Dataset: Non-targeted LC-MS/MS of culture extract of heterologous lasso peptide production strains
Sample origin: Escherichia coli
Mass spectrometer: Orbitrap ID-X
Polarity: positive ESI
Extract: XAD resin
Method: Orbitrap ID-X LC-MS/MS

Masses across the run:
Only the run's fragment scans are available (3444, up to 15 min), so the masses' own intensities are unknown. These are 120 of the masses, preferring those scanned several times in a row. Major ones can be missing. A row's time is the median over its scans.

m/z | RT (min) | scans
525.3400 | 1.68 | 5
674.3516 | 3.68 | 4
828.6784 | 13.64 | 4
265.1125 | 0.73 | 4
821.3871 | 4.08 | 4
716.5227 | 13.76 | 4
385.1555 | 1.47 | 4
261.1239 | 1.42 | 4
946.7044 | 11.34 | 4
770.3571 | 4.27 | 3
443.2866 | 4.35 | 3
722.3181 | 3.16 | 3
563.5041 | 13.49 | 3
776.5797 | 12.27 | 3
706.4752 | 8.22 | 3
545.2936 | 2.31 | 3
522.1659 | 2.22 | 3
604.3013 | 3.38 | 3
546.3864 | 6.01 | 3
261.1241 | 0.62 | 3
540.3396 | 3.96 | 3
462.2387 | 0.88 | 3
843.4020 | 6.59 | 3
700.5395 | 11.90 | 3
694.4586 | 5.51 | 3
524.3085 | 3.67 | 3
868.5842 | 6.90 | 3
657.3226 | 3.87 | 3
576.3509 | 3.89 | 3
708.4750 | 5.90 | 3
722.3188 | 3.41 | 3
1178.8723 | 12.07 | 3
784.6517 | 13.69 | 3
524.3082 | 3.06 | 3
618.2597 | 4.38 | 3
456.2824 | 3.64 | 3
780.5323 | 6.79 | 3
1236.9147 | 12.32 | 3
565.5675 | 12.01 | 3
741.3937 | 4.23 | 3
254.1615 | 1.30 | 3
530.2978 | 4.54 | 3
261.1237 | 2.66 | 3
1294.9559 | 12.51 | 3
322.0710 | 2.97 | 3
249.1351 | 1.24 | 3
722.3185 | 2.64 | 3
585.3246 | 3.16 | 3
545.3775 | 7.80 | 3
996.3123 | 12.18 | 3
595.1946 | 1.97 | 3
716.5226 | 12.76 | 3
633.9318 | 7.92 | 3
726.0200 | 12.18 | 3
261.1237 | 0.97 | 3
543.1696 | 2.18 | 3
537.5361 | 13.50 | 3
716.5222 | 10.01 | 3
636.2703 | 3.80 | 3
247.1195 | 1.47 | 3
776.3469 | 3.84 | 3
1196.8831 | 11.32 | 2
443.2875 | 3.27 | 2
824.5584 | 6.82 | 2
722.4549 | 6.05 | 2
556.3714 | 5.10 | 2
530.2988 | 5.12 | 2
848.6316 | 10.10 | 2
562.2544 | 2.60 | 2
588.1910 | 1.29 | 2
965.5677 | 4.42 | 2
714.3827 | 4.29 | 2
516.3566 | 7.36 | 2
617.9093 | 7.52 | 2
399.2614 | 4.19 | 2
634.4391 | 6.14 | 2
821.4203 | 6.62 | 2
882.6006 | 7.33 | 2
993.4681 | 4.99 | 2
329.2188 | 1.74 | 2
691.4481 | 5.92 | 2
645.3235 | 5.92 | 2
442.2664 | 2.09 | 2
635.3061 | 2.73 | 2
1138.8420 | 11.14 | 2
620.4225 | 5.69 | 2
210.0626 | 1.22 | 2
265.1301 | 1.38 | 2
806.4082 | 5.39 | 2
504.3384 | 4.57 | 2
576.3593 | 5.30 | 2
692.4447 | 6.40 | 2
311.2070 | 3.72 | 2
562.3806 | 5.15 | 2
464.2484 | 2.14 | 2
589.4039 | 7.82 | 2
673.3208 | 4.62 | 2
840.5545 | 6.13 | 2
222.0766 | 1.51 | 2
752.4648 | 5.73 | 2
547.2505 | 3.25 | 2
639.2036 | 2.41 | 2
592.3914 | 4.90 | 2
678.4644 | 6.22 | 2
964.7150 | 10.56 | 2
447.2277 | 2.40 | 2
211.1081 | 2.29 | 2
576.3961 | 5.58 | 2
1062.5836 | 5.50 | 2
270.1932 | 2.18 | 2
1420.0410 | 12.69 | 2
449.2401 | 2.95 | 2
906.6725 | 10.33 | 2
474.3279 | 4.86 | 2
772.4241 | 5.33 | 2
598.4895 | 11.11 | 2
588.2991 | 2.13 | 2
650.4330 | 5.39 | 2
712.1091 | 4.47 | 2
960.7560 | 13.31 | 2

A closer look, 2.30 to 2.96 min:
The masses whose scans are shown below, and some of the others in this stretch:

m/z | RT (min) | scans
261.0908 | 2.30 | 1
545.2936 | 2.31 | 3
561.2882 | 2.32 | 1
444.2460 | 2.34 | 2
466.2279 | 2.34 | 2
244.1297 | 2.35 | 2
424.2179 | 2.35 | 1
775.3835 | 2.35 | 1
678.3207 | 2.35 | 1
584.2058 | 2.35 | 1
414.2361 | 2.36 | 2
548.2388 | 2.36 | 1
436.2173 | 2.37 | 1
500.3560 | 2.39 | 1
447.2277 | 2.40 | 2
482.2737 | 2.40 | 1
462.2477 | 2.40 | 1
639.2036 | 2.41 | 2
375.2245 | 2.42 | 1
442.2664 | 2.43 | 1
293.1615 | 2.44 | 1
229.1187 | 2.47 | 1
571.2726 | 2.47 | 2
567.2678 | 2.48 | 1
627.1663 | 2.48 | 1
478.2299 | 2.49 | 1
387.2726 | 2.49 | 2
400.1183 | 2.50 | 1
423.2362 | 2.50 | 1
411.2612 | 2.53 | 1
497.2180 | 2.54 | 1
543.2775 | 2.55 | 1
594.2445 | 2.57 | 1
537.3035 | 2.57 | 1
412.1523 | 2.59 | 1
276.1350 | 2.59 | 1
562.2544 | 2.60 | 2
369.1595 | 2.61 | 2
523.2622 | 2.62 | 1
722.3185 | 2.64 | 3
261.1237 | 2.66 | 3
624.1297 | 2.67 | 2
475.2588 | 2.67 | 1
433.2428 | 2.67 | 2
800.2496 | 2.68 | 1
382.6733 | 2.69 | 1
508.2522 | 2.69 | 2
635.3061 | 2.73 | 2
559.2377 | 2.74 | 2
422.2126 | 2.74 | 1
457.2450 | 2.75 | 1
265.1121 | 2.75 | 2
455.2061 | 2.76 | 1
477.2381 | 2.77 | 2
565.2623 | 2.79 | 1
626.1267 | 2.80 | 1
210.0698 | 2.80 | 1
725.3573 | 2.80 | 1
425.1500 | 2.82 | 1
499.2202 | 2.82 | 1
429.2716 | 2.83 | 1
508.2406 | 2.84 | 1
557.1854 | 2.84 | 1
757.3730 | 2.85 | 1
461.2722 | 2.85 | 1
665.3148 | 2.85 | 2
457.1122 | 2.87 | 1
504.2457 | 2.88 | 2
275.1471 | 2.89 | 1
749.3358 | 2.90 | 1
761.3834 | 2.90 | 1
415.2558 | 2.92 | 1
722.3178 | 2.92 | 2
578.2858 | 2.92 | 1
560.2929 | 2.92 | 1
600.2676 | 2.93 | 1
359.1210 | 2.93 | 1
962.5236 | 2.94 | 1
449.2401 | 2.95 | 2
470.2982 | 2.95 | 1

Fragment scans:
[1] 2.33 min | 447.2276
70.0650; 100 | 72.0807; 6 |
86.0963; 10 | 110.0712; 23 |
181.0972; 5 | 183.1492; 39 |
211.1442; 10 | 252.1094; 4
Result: C19H35N4O6S+; most likely C19H34N4O6S as [M+H]+. No structure assigned. Class: Polypeptides.
Annotated peaks:
- m/z 70.0650 C4H8N+
- m/z 72.0807 C4H10N+
- m/z 86.0963 C5H12N+
- m/z 110.0712 C5H8N3+
- m/z 181.0972 C9H13N2O2+
- m/z 183.1492 C10H19N2O+
- m/z 211.1442 C11H19N2O2+
Ranked candidates for C19H34N4O6S [M+H]+:
- CSCCC(NC(=O)C(CO)NC(=O)C1CCCN1C(=O)C(N)CC(C)C)C(=O)O (in silico) 9%
- CCC(C)C(N)C(=O)N1CCCC1C(=O)NC(CO)C(=O)NC(CCSC)C(=O)O (in silico) 3%
- not listed 88%

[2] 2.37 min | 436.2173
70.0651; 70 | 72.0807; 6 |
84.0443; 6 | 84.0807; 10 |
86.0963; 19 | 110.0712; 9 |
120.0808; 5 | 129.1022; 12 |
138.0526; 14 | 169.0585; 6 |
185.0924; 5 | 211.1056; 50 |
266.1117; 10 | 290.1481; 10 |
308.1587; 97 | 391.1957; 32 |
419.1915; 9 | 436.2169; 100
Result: C18H31N5NaO6+; most likely C18H31N5O6 as [M+Na]+. No structure assigned. Class: Polypeptides.
Annotated peaks:
- m/z 70.0651 C4H8N+
- m/z 72.0807 C4H10N+
- m/z 84.0443 C4H6NO+
- m/z 84.0807 C5H10N+
- m/z 86.0963 C5H12N+
- m/z 110.0712 C5H8N3+
- m/z 120.0808 C8H10N+
- m/z 129.1022 C6H13N2O+
- m/z 138.0526 C5H9NNaO2+
- m/z 169.0585 C5H10N2NaO3+
- m/z 185.0924 C8H13N2O3+
- m/z 211.1056 C8H16N2NaO3+
- m/z 266.1117 C10H17N3NaO4+
- m/z 290.1481 C13H21N3NaO3+
- m/z 308.1587 C13H23N3NaO4+
- m/z 391.1957 C17H28N4NaO5+ (CH3NO lost)
- m/z 419.1915 C18H28N4NaO6+ (NH3 lost)
- m/z 436.2169 C18H31N5NaO6+ (precursor)

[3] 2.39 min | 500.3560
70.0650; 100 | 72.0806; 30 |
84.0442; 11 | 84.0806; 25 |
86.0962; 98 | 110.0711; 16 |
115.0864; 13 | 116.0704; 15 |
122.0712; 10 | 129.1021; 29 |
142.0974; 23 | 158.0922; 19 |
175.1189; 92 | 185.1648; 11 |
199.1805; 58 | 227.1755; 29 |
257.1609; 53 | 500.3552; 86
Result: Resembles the [M+H]+ spectrum of leucylisoleucylarginine (CCC(C)C(NC(=O)C(N)CC(C)C)C(=O)NC(CCCN=C(N)N)C(=O)O, m/z 401.2871); the precursor differs by +C5H9NO. That gives C23H45N7O5 ([M+H]+). The formula is firmer than the structure.
Annotated peaks:
- m/z 70.0650 C4H8N+
- m/z 72.0806 C4H10N+
- m/z 84.0442 C4H6NO+
- m/z 84.0806 C5H10N+
- m/z 86.0962 C5H12N+
- m/z 110.0711 C5H8N3+
- m/z 115.0864 C5H11N2O+
- m/z 116.0704 C5H10NO2+
- m/z 129.1021 C6H13N2O+
- m/z 158.0922 C6H12N3O2+
- m/z 175.1189 C6H15N4O2+
- m/z 185.1648 C10H21N2O+
- m/z 199.1805 C11H23N2O+
- m/z 227.1755 C12H23N2O2+
- m/z 257.1609 C11H21N4O3+
- m/z 500.3552 C23H46N7O5+ (precursor)

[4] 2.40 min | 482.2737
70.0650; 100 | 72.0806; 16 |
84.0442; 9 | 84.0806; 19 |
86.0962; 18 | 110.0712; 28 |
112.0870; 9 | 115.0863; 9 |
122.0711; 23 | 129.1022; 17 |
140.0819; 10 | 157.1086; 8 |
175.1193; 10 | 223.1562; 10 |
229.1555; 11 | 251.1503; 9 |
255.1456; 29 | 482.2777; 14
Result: C21H36N7O6+; most likely C21H35N7O6 as [M+H]+. No structure assigned. Class: Polypeptides.
Annotated peaks:
- m/z 70.0650 C4H8N+
- m/z 72.0806 C4H10N+
- m/z 84.0442 C4H6NO+
- m/z 84.0806 C5H10N+
- m/z 86.0962 C5H12N+
- m/z 110.0712 C5H8N3+
- m/z 112.0870 C5H10N3+
- m/z 115.0863 C5H11N2O+
- m/z 122.0711 C6H8N3+
- m/z 129.1022 C6H13N2O+
- m/z 140.0819 C6H10N3O+
- m/z 157.1086 C6H13N4O+
- m/z 175.1193 C6H15N4O2+
- m/z 223.1562 C11H19N4O+
- m/z 229.1555 C11H21N2O3+
- m/z 251.1503 C12H19N4O2+
- m/z 255.1456 C11H19N4O3+
- m/z 482.2777 C21H36N7O6+ (precursor)

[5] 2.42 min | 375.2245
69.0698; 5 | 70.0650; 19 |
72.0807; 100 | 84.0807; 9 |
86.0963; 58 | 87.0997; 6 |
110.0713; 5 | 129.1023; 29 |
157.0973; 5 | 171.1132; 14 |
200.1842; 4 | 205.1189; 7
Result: Composition C16H31N4O6+; not identified further.
Annotated peaks:
- m/z 69.0698 C5H9+
- m/z 70.0650 C4H8N+
- m/z 72.0807 C4H10N+
- m/z 84.0807 C5H10N+
- m/z 86.0963 C5H12N+
- m/z 110.0713 C5H8N3+
- m/z 129.1023 C6H13N2O+
- m/z 157.0973 C7H13N2O2+
- m/z 171.1132 C8H15N2O2+
- m/z 205.1189 C8H17N2O4+

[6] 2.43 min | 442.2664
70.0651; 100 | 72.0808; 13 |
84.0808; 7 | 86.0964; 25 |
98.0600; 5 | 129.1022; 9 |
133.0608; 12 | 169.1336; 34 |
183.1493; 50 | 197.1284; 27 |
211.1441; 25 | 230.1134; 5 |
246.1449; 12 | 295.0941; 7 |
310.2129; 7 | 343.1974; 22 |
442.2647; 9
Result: C20H36N5O6+; most likely C20H35N5O6 as [M+H]+. No structure assigned.
Annotated peaks:
- m/z 70.0651 C4H8N+
- m/z 72.0808 C4H10N+
- m/z 84.0808 C5H10N+
- m/z 86.0964 C5H12N+
- m/z 98.0600 C5H8NO+
- m/z 129.1022 C6H13N2O+
- m/z 133.0608 C4H9N2O3+
- m/z 169.1336 C9H17N2O+
- m/z 183.1493 C10H19N2O+
- m/z 197.1284 C10H17N2O2+
- m/z 211.1441 C11H19N2O2+
- m/z 230.1134 C9H16N3O4+
- m/z 246.1449 C10H20N3O4+
- m/z 310.2129 C16H28N3O3+
- m/z 343.1974 C15H27N4O5+ (C5H9NO lost)
- m/z 442.2647 C20H36N5O6+ (precursor)

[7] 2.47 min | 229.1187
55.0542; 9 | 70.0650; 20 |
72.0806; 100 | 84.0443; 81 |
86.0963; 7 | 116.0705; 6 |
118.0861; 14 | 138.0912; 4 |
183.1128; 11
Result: Composition C10H17N2O4+; not identified further. Class: Carboxylic acids and derivatives.
Annotated peaks:
- m/z 55.0542 C4H7+
- m/z 70.0650 C4H8N+
- m/z 72.0806 C4H10N+
- m/z 84.0443 C4H6NO+
- m/z 86.0963 C5H12N+
- m/z 116.0705 C5H10NO2+
- m/z 118.0861 C5H12NO2+
- m/z 138.0912 C8H12NO+ (C2H5NO3 lost)
- m/z 183.1128 C9H15N2O2+ (CH2O2 lost)
Ranked candidates for C10H16N2O4 [M+H]+:
- Pyroglutamylvaline, CC(C)C(NC(=O)C1CCC(=O)N1)C(=O)O 29%
- 3-(3,6-dioxo-5-propan-2-ylpiperazin-2-yl)propanoic acid, CC(C)C1NC(=O)C(CCC(=O)O)NC1=O 7%
- not listed 64%

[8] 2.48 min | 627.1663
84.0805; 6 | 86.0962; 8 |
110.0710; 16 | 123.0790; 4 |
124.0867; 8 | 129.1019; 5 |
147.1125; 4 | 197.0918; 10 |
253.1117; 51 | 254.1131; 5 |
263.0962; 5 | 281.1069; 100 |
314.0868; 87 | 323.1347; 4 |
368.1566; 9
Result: The ion at 314.0868 would be the monomer if this is a proton-bound dimer. Low-mass fragments fit 124.0867 C6H10N3+, 110.0710 C5H8N3+, 86.0962 C5H12N+, 84.0805 C5H10N+.

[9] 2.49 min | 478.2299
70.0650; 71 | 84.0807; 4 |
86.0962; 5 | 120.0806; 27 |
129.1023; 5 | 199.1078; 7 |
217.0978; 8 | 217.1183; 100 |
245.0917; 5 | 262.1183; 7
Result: Composition C22H32N5O7+; not identified further. Class: Polypeptides.
Annotated peaks:
- m/z 70.0650 C4H8N+
- m/z 84.0807 C5H10N+
- m/z 86.0962 C5H12N+
- m/z 120.0806 C8H10N+
- m/z 129.1023 C6H13N2O+
- m/z 199.1078 C9H15N2O3+
- m/z 217.0978 C12H13N2O2+
- m/z 217.1183 C9H17N2O4+
- m/z 245.0917 C13H13N2O3+
- m/z 262.1183 C13H16N3O3+

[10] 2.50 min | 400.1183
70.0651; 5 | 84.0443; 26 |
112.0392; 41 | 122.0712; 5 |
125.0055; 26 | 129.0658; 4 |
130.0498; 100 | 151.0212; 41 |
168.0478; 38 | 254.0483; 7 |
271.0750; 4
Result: C16H22N3O7S+; most likely C16H21N3O7S as [M+H]+. No structure assigned. Class: Carboxylic acids and derivatives.
Annotated peaks:
- m/z 70.0651 C4H8N+
- m/z 84.0443 C4H6NO+
- m/z 112.0392 C5H6NO2+
- m/z 122.0712 C6H8N3+
- m/z 125.0055 C6H5OS+
- m/z 129.0658 C5H9N2O2+
- m/z 130.0498 C5H8NO3+
- m/z 151.0212 C8H7OS+
- m/z 168.0478 C8H10NOS+
- m/z 254.0483 C11H12NO4S+
- m/z 271.0750 C11H15N2O4S+
Ranked candidates for C16H21N3O7S [M+H]+:
- NC(CCC(=O)NC(CSc1ccc(O)cc1)C(=O)NCC(=O)O)C(=O)O (in silico) 12%
- NC(CCC(=O)NC(CSc1ccccc1O)C(=O)NCC(=O)O)C(=O)O (in silico) 7%
- NC(CCC(=O)NC(CSc1cccc(O)c1)C(=O)NCC(=O)O)C(=O)O (in silico) 3%
- not listed 78%

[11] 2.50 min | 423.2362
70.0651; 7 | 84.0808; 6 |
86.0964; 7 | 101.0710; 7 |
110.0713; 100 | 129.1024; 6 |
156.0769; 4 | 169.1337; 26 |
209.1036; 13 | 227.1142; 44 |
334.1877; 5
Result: Tentative composition C19H31N6O5+.
Annotated peaks:
- m/z 70.0651 C4H8N+
- m/z 84.0808 C5H10N+
- m/z 86.0964 C5H12N+
- m/z 101.0710 C4H9N2O+
- m/z 110.0713 C5H8N3+
- m/z 129.1024 C6H13N2O+
- m/z 156.0769 C6H10N3O2+
- m/z 169.1337 C9H17N2O+
- m/z 209.1036 C9H13N4O2+
- m/z 227.1142 C9H15N4O3+
- m/z 334.1877 C16H24N5O3+ (C3H7NO2 lost)
Ranked candidates for C19H30N6O5 [M+H]+:
- CC(NC(=O)C(Cc1cnc[nH]1)NC(=O)C(NC(=O)C1CCCN1)C(C)C)C(=O)O (in silico) 11%
- CC(NC(=O)C(NC(=O)C1CCCN1)C(C)C)C(=O)NC(Cc1cnc[nH]1)C(=O)O (in silico) 4%
- not listed 85%

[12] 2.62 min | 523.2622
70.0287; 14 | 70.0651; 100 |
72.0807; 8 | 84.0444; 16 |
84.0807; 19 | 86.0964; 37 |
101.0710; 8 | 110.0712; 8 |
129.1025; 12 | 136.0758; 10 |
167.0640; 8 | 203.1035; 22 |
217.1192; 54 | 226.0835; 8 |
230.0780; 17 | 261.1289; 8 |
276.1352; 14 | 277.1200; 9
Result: Low-mass fragments fit 136.0758 C8H10NO+, 129.1025 C6H13N2O+, 110.0712 C5H8N3+, 101.0710 C4H9N2O+, 86.0964 C5H12N+, 84.0807 C5H10N+, 84.0444 C4H6NO+, 72.0807 C4H10N+, 70.0651 C4H8N+, 70.0287 C3H4NO+. Formula candidates: C21H39N4O11+ 0.13.

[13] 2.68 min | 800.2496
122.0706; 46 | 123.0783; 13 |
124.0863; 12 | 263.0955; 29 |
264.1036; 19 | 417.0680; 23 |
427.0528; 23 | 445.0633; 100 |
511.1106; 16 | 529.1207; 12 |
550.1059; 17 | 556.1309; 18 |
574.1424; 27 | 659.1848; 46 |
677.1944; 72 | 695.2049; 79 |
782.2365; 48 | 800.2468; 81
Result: Precursor loses H2O to 782.2365. Low-mass fragments fit 124.0863 C6H10N3+, 122.0706 C6H8N3+.

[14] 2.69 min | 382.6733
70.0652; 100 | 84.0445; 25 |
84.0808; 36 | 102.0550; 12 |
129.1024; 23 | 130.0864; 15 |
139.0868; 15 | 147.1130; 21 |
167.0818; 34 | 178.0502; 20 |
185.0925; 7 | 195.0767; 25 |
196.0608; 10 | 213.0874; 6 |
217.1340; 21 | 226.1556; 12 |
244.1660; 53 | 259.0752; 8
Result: Low-mass fragments fit 167.0818 C8H11N2O2+, 147.1130 C6H15N2O2+, 139.0868 C7H11N2O+, 130.0864 C6H12NO2+, 129.1024 C6H13N2O+, 102.0550 C4H8NO2+, 84.0808 C5H10N+, 84.0445 C4H6NO+, 70.0652 C4H8N+.

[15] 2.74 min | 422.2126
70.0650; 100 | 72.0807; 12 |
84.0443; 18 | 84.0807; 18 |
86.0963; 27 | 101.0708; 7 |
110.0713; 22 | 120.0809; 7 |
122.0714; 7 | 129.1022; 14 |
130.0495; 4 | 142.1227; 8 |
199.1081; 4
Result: Low-mass fragments fit 142.1227 C8H16NO+, 129.1022 C6H13N2O+, 122.0714 C6H8N3+, 120.0809 C8H10N+, 110.0713 C5H8N3+, 101.0708 C4H9N2O+, 86.0963 C5H12N+, 84.0807 C5H10N+, 84.0443 C4H6NO+, 72.0807 C4H10N+, 70.0650 C4H8N+.

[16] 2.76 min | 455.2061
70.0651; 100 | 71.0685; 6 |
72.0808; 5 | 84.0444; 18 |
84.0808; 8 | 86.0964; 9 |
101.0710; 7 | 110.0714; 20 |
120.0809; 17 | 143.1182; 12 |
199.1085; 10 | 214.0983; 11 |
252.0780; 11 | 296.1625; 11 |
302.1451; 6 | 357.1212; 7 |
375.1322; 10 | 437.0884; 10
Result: Low-mass fragments fit 143.1182 C7H15N2O+, 120.0809 C8H10N+, 110.0714 C5H8N3+, 101.0710 C4H9N2O+, 86.0964 C5H12N+, 84.0808 C5H10N+, 84.0444 C4H6NO+, 70.0651 C4H8N+.

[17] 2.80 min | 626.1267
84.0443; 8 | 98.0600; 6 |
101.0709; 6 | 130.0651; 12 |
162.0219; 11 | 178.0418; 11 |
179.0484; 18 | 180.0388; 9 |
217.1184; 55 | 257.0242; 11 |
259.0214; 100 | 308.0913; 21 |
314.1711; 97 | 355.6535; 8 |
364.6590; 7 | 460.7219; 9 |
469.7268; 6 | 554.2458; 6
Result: Low-mass fragments fit 130.0651 C9H8N+, 101.0709 C4H9N2O+, 98.0600 C5H8NO+, 84.0443 C4H6NO+.

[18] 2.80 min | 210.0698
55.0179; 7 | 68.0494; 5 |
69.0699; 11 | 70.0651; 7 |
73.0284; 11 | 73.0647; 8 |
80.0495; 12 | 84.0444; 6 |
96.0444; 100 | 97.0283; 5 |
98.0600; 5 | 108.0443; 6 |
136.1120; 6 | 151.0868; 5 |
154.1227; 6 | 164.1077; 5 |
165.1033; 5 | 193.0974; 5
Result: Low-mass fragments fit 108.0443 C6H6NO+, 98.0600 C5H8NO+, 96.0444 C5H6NO+, 84.0444 C4H6NO+, 80.0495 C5H6N+, 70.0651 C4H8N+, 69.0699 C5H9+, 55.0179 C3H3O+. Formula candidates: C9H12N3OS+ 0.26.

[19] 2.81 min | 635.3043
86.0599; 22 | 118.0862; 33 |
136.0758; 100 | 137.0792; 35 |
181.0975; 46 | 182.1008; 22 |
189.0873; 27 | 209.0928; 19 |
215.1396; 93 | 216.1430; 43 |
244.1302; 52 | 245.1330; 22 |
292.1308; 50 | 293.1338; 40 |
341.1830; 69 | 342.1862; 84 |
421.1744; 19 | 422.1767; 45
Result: C29H43N6O10+; most likely C29H42N6O10 as [M+H]+. No structure assigned. Class: Carboxylic acids and derivatives. A better scan would help confirm this.
Annotated peaks:
- m/z 86.0599 C4H8NO+
- m/z 118.0862 C5H12NO2+
- m/z 136.0758 C8H10NO+
- m/z 181.0975 C9H13N2O2+
- m/z 209.0928 C10H13N2O3+
- m/z 215.1396 C10H19N2O3+
- m/z 244.1302 C10H18N3O4+
- m/z 341.1830 C15H25N4O5+
- m/z 421.1744 C21H27NO8+•
- m/z 422.1767 C16H28N3O10+
Ranked candidates for C29H42N6O10 [M+H]+:
- CC(C)C(NC(=O)C1CCCN1C(=O)C(CCC(=O)O)NC(=O)C(CCC(N)=O)NC(=O)C(N)Cc1ccc(O)cc1)C(=O)O (in silico) 19%
- not listed 81%

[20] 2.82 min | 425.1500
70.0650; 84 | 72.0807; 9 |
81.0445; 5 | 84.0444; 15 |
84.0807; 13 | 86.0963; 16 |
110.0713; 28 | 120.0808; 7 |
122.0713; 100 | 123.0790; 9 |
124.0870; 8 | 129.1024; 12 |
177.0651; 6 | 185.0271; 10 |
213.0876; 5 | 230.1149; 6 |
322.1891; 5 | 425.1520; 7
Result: Low-mass fragments fit 129.1024 C6H13N2O+, 124.0870 C6H10N3+, 122.0713 C6H8N3+, 120.0808 C8H10N+, 110.0713 C5H8N3+, 86.0963 C5H12N+, 84.0807 C5H10N+, 84.0444 C4H6NO+, 72.0807 C4H10N+, 70.0650 C4H8N+. Formula candidates: C18H25N4O6S+ 0.34; C21H22ClN6O2+ 0.09.

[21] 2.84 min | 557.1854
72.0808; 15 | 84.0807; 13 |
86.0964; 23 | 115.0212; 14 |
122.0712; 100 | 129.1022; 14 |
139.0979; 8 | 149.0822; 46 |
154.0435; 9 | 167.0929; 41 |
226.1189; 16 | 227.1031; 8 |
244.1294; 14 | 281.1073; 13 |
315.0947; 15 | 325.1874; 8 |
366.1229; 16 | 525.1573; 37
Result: Precursor loses CH4O to 525.1573. Low-mass fragments fit 149.0822 C7H9N4+, 139.0979 C6H11N4+, 129.1022 C6H13N2O+, 122.0712 C6H8N3+, 86.0964 C5H12N+, 84.0807 C5H10N+, 72.0808 C4H10N+. Formula candidates: C21H29N6O12+ 0.15.

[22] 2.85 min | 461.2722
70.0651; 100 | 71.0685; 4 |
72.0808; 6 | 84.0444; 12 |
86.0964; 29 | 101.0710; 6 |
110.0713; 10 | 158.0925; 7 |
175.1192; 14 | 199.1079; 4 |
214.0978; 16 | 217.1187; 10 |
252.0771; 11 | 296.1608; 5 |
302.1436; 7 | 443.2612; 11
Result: Precursor loses H2O to 443.2612. Formula candidates: C19H37N6O7+ 0.52. If right, neutral C19H36N6O7, [M+H]+. If C19H37N6O7+: fragments: 443.2612 C19H35N6O6+, 296.1608 C14H22N3O4+, 252.0771 C14H10N3O2+, 214.0978 C12H12N3O+, 199.1079 C9H15N2O3+, 175.1192 C6H15N4O2+, 158.0925 C6H12N3O2+, 110.0713 C5H8N3+, 101.0710 C4H9N2O+, 86.0964 C5H12N+, 84.0444 C4H6NO+, 72.0808 C4H10N+, 70.0651 C4H8N+.

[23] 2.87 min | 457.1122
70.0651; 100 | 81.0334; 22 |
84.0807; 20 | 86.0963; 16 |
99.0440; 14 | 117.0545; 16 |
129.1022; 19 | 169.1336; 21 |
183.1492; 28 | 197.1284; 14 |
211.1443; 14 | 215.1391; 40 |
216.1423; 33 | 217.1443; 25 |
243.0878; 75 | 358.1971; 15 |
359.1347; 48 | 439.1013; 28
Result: Tentatively flavin mononucleotide, Cc1cc2nc3c(O)nc(=O)nc-3n(CC(O)C(O)C(O)COP(=O)(O)O)c2cc1C or a related isomer (C17H21N4O9P, [M+H]+). Class: Pteridines and derivatives.
Annotated peaks:
- m/z 70.0651 C4H8N+
- m/z 81.0334 C5H5O+
- m/z 84.0807 C5H10N+
- m/z 86.0963 C5H12N+
- m/z 99.0440 C5H7O2+
- m/z 117.0545 C5H9O3+
- m/z 129.1022 C6H13N2O+
- m/z 169.1336 C9H17N2O+
- m/z 197.1284 C10H17N2O2+
- m/z 211.1443 C11H19N2O2+
- m/z 243.0878 C12H11N4O2+
- m/z 359.1347 C17H19N4O5+ (H3PO4 lost)
- m/z 439.1013 C17H20N4O8P+ (H2O lost)
Ranked candidates for C17H21N4O9P [M+H]+:
- flavin mononucleotide, Cc1cc2nc3c(O)nc(=O)nc-3n(CC(O)C(O)C(O)COP(=O)(O)O)c2cc1C 24%
- Cc1cc2nc3c(=O)[nH]c(=O)nc-3n(CC(O)C(OP(=O)(O)O)C(O)CO)c2cc1C 5%
- Cc1cc2nc3c(=O)[nH]c(=O)nc-3n(CC(O)C(O)C(CO)OP(=O)(O)O)c2cc1C 5%
- not listed 66%

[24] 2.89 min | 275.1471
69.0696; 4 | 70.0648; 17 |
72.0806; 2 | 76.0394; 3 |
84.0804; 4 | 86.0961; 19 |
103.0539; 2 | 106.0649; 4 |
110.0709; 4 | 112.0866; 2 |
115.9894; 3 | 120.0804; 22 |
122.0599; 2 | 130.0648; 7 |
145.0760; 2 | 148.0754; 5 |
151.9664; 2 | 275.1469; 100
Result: Low-mass fragments fit 120.0804 C8H10N+, 112.0866 C5H10N3+, 110.0709 C5H8N3+, 106.0649 C7H8N+, 103.0539 C8H7+, 86.0961 C5H12N+, 84.0804 C5H10N+, 76.0394 C2H6NO2+, 72.0806 C4H10N+, 70.0648 C4H8N+, 69.0696 C5H9+. Formula candidates: C9H19N6O4+ 0.16.

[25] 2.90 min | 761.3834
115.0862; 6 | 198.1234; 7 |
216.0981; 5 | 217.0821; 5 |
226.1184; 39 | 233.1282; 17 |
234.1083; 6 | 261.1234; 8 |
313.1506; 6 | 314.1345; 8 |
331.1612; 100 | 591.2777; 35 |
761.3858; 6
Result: C35H53N8O11+; most likely C35H52N8O11 as [M+H]+. No structure assigned.
Annotated peaks:
- m/z 115.0862 C5H11N2O+
- m/z 198.1234 C9H16N3O2+
- m/z 216.0981 C8H14N3O4+
- m/z 217.0821 C8H13N2O5+
- m/z 226.1184 C10H16N3O3+
- m/z 233.1282 C13H17N2O2+
- m/z 234.1083 C8H16N3O5+
- m/z 261.1234 C14H17N2O3+
- m/z 761.3858 C35H53N8O11+ (precursor)

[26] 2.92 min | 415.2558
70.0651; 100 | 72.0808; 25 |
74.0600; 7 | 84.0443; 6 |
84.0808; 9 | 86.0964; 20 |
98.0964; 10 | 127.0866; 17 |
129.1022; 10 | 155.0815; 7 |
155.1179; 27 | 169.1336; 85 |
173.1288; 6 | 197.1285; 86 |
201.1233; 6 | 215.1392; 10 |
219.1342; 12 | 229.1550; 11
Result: C19H35N4O6+; most likely C19H34N4O6 as [M+H]+. No structure assigned.
Annotated peaks:
- m/z 70.0651 C4H8N+
- m/z 72.0808 C4H10N+
- m/z 74.0600 C3H8NO+
- m/z 84.0443 C4H6NO+
- m/z 84.0808 C5H10N+
- m/z 86.0964 C5H12N+
- m/z 98.0964 C6H12N+
- m/z 127.0866 C6H11N2O+
- m/z 129.1022 C6H13N2O+
- m/z 155.0815 C7H11N2O2+
- m/z 155.1179 C8H15N2O+
- m/z 169.1336 C9H17N2O+
- m/z 173.1288 C8H17N2O2+
- m/z 197.1285 C10H17N2O2+
- m/z 201.1233 C9H17N2O3+
- m/z 215.1392 C10H19N2O3+
- m/z 219.1342 C9H19N2O4+
- m/z 229.1550 C11H21N2O3+

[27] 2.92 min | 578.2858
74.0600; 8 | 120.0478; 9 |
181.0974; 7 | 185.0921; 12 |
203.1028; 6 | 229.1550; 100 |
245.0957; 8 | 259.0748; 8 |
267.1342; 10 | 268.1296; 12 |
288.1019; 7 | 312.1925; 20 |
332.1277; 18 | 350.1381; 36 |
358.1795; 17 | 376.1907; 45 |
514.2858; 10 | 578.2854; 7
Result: C24H44N5O9S+; most likely C24H43N5O9S as [M+H]+. No structure assigned. Class: Polypeptides.
Annotated peaks:
- m/z 74.0600 C3H8NO+
- m/z 120.0478 C4H10NOS+
- m/z 181.0974 C9H13N2O2+
- m/z 185.0921 C8H13N2O3+
- m/z 203.1028 C8H15N2O4+
- m/z 229.1550 C11H21N2O3+
- m/z 267.1342 C13H19N2O4+
- m/z 268.1296 C12H18N3O4+
- m/z 312.1925 C15H26N3O4+
- m/z 332.1277 C13H22N3O5S+
- m/z 350.1381 C13H24N3O6S+
- m/z 358.1795 C16H28N3O4S+
- m/z 376.1907 C16H30N3O5S+
- m/z 514.2858 C23H40N5O8+ (CH4OS lost)
- m/z 578.2854 C24H44N5O9S+ (precursor)

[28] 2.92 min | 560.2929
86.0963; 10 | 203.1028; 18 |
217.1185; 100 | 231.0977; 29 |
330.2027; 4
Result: C24H42N5O10+; most likely C24H41N5O10 as [M+H]+. No structure assigned. Class: Polypeptides.
Annotated peaks:
- m/z 86.0963 C5H12N+
- m/z 203.1028 C8H15N2O4+
- m/z 217.1185 C9H17N2O4+
- m/z 231.0977 C9H15N2O5+
- m/z 330.2027 C15H28N3O5+
Ranked candidates for C24H41N5O10 [M+H]+:
- CCC(C)C(NC(=O)C(CCC(=O)O)NC(=O)C(N)C(C)O)C(=O)N1CCCC1C(=O)NC(C(=O)O)C(C)O (in silico) 12%
- CC(C)CC(NC(=O)C(CCC(=O)O)NC(=O)C(N)C(C)O)C(=O)N1CCCC1C(=O)NC(C(=O)O)C(C)O (in silico) 7%
- not listed 81%

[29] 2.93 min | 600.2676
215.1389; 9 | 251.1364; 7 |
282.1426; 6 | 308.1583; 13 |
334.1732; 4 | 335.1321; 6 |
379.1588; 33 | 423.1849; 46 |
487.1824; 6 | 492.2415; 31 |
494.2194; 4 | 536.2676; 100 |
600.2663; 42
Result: Comes out with scan 27, and together they fit one molecule, C24H43N5O9S, as [M+H]+ there and [M+Na]+ here. So this ion is probably C24H43N5NaO9S+.
Annotated peaks:
- m/z 215.1389 C10H19N2O3+
- m/z 251.1364 C11H20N2NaO3+
- m/z 282.1426 C11H21N3NaO4+
- m/z 308.1583 C13H23N3NaO4+
- m/z 487.1824 C18H32N4NaO8S+
- m/z 492.2415 C21H35N5NaO7+
- m/z 536.2676 C23H39N5NaO8+ (CH4OS lost)
- m/z 600.2663 C24H43N5NaO9S+ (precursor)

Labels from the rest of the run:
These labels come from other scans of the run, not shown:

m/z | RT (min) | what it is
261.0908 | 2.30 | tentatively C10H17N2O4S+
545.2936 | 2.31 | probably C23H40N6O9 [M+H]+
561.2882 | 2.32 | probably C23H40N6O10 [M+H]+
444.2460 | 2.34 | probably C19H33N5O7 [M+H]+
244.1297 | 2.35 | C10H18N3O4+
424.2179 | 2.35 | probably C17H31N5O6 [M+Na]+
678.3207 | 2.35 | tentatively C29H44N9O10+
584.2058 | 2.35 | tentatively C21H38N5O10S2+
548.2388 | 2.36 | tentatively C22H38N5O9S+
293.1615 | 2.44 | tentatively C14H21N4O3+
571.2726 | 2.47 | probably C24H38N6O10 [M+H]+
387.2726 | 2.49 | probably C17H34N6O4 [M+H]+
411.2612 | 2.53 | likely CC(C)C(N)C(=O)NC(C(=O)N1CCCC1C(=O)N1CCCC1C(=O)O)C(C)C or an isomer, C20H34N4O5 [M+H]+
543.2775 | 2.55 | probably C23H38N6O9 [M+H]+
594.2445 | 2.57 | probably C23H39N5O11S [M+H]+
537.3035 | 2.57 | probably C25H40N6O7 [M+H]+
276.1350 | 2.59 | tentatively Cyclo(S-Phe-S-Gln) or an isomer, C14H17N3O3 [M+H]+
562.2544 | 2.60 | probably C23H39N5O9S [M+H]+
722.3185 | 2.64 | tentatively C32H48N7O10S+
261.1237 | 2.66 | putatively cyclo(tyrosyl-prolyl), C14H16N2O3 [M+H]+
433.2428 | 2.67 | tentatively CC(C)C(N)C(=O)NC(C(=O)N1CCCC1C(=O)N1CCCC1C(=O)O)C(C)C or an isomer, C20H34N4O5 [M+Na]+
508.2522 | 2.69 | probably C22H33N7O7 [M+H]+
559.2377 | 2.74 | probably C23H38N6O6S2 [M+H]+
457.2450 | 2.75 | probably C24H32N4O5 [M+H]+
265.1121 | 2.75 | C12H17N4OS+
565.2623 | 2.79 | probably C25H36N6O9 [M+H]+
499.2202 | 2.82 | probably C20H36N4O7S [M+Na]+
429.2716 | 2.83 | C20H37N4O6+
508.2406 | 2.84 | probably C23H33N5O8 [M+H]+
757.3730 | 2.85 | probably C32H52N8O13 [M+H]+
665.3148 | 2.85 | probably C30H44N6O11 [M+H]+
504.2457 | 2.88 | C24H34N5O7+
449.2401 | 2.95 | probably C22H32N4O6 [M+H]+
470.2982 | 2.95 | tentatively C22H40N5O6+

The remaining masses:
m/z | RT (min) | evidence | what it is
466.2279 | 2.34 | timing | probably [M+Na]+ of the molecule that gives 444.2460 (C19H33N5O7)
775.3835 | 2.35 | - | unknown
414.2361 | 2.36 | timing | probably [M+H]+ of the molecule that gives 436.2173 (C18H31N5O6)
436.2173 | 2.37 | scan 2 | probably C18H31N5O6 [M+Na]+
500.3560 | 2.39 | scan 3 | probably C23H45N7O5 [M+H]+
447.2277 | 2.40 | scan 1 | probably C19H34N4O6S [M+H]+
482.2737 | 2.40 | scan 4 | probably C21H35N7O6 [M+H]+
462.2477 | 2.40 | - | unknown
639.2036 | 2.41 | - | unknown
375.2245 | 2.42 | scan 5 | C16H31N4O6+
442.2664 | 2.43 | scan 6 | probably C20H35N5O6 [M+H]+
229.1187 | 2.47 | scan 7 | C10H17N2O4+
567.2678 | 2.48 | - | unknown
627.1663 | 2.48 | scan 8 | unknown
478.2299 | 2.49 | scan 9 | C22H32N5O7+
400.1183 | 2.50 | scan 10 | probably C16H21N3O7S [M+H]+
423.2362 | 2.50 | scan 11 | tentatively C19H31N6O5+
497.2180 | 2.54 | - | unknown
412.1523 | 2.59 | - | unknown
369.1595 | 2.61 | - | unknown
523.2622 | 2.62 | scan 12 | unknown
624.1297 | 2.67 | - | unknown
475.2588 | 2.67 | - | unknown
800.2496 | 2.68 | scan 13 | unknown
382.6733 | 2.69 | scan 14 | unknown
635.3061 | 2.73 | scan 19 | probably C29H42N6O10 [M+H]+
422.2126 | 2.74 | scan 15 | unknown
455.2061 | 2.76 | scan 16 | unknown
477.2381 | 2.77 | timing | probably [M+H]+ of the molecule that gives 499.2202 (C20H36N4O7S)
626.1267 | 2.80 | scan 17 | unknown
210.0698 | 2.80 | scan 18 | unknown
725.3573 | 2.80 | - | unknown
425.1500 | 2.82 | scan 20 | unknown
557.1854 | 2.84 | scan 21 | unknown
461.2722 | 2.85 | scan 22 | unknown
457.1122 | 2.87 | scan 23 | tentatively flavin mononucleotide or an isomer, C17H21N4O9P [M+H]+
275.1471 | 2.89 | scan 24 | unknown
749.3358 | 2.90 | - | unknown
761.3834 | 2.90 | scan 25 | probably C35H52N8O11 [M+H]+
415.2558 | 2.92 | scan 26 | probably C19H34N4O6 [M+H]+
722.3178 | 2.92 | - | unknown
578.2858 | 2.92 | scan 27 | probably C24H43N5O9S [M+H]+
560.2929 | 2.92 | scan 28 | probably C24H41N5O10 [M+H]+
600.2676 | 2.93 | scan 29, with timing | probably [M+Na]+ of the molecule that gives 578.2858 (C24H43N5O9S)
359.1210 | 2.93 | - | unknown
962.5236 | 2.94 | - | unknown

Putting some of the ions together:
- At 2.34 min, 2 masses probably come from one molecule, C19H33N5O7: 444.2460 [M+H]+ and 466.2279 [M+Na]+.
- At 2.37 min, 2 masses probably come from one molecule, C18H31N5O6: 436.2173 [M+Na]+ and 414.2361 [M+H]+.
- At 2.82 min, 2 masses probably come from one molecule, C20H36N4O7S: 499.2202 [M+Na]+ and 477.2381 [M+H]+.
- At 2.92 min, 2 masses probably come from one molecule, C24H43N5O9S: 578.2858 [M+H]+ and 600.2676 [M+Na]+.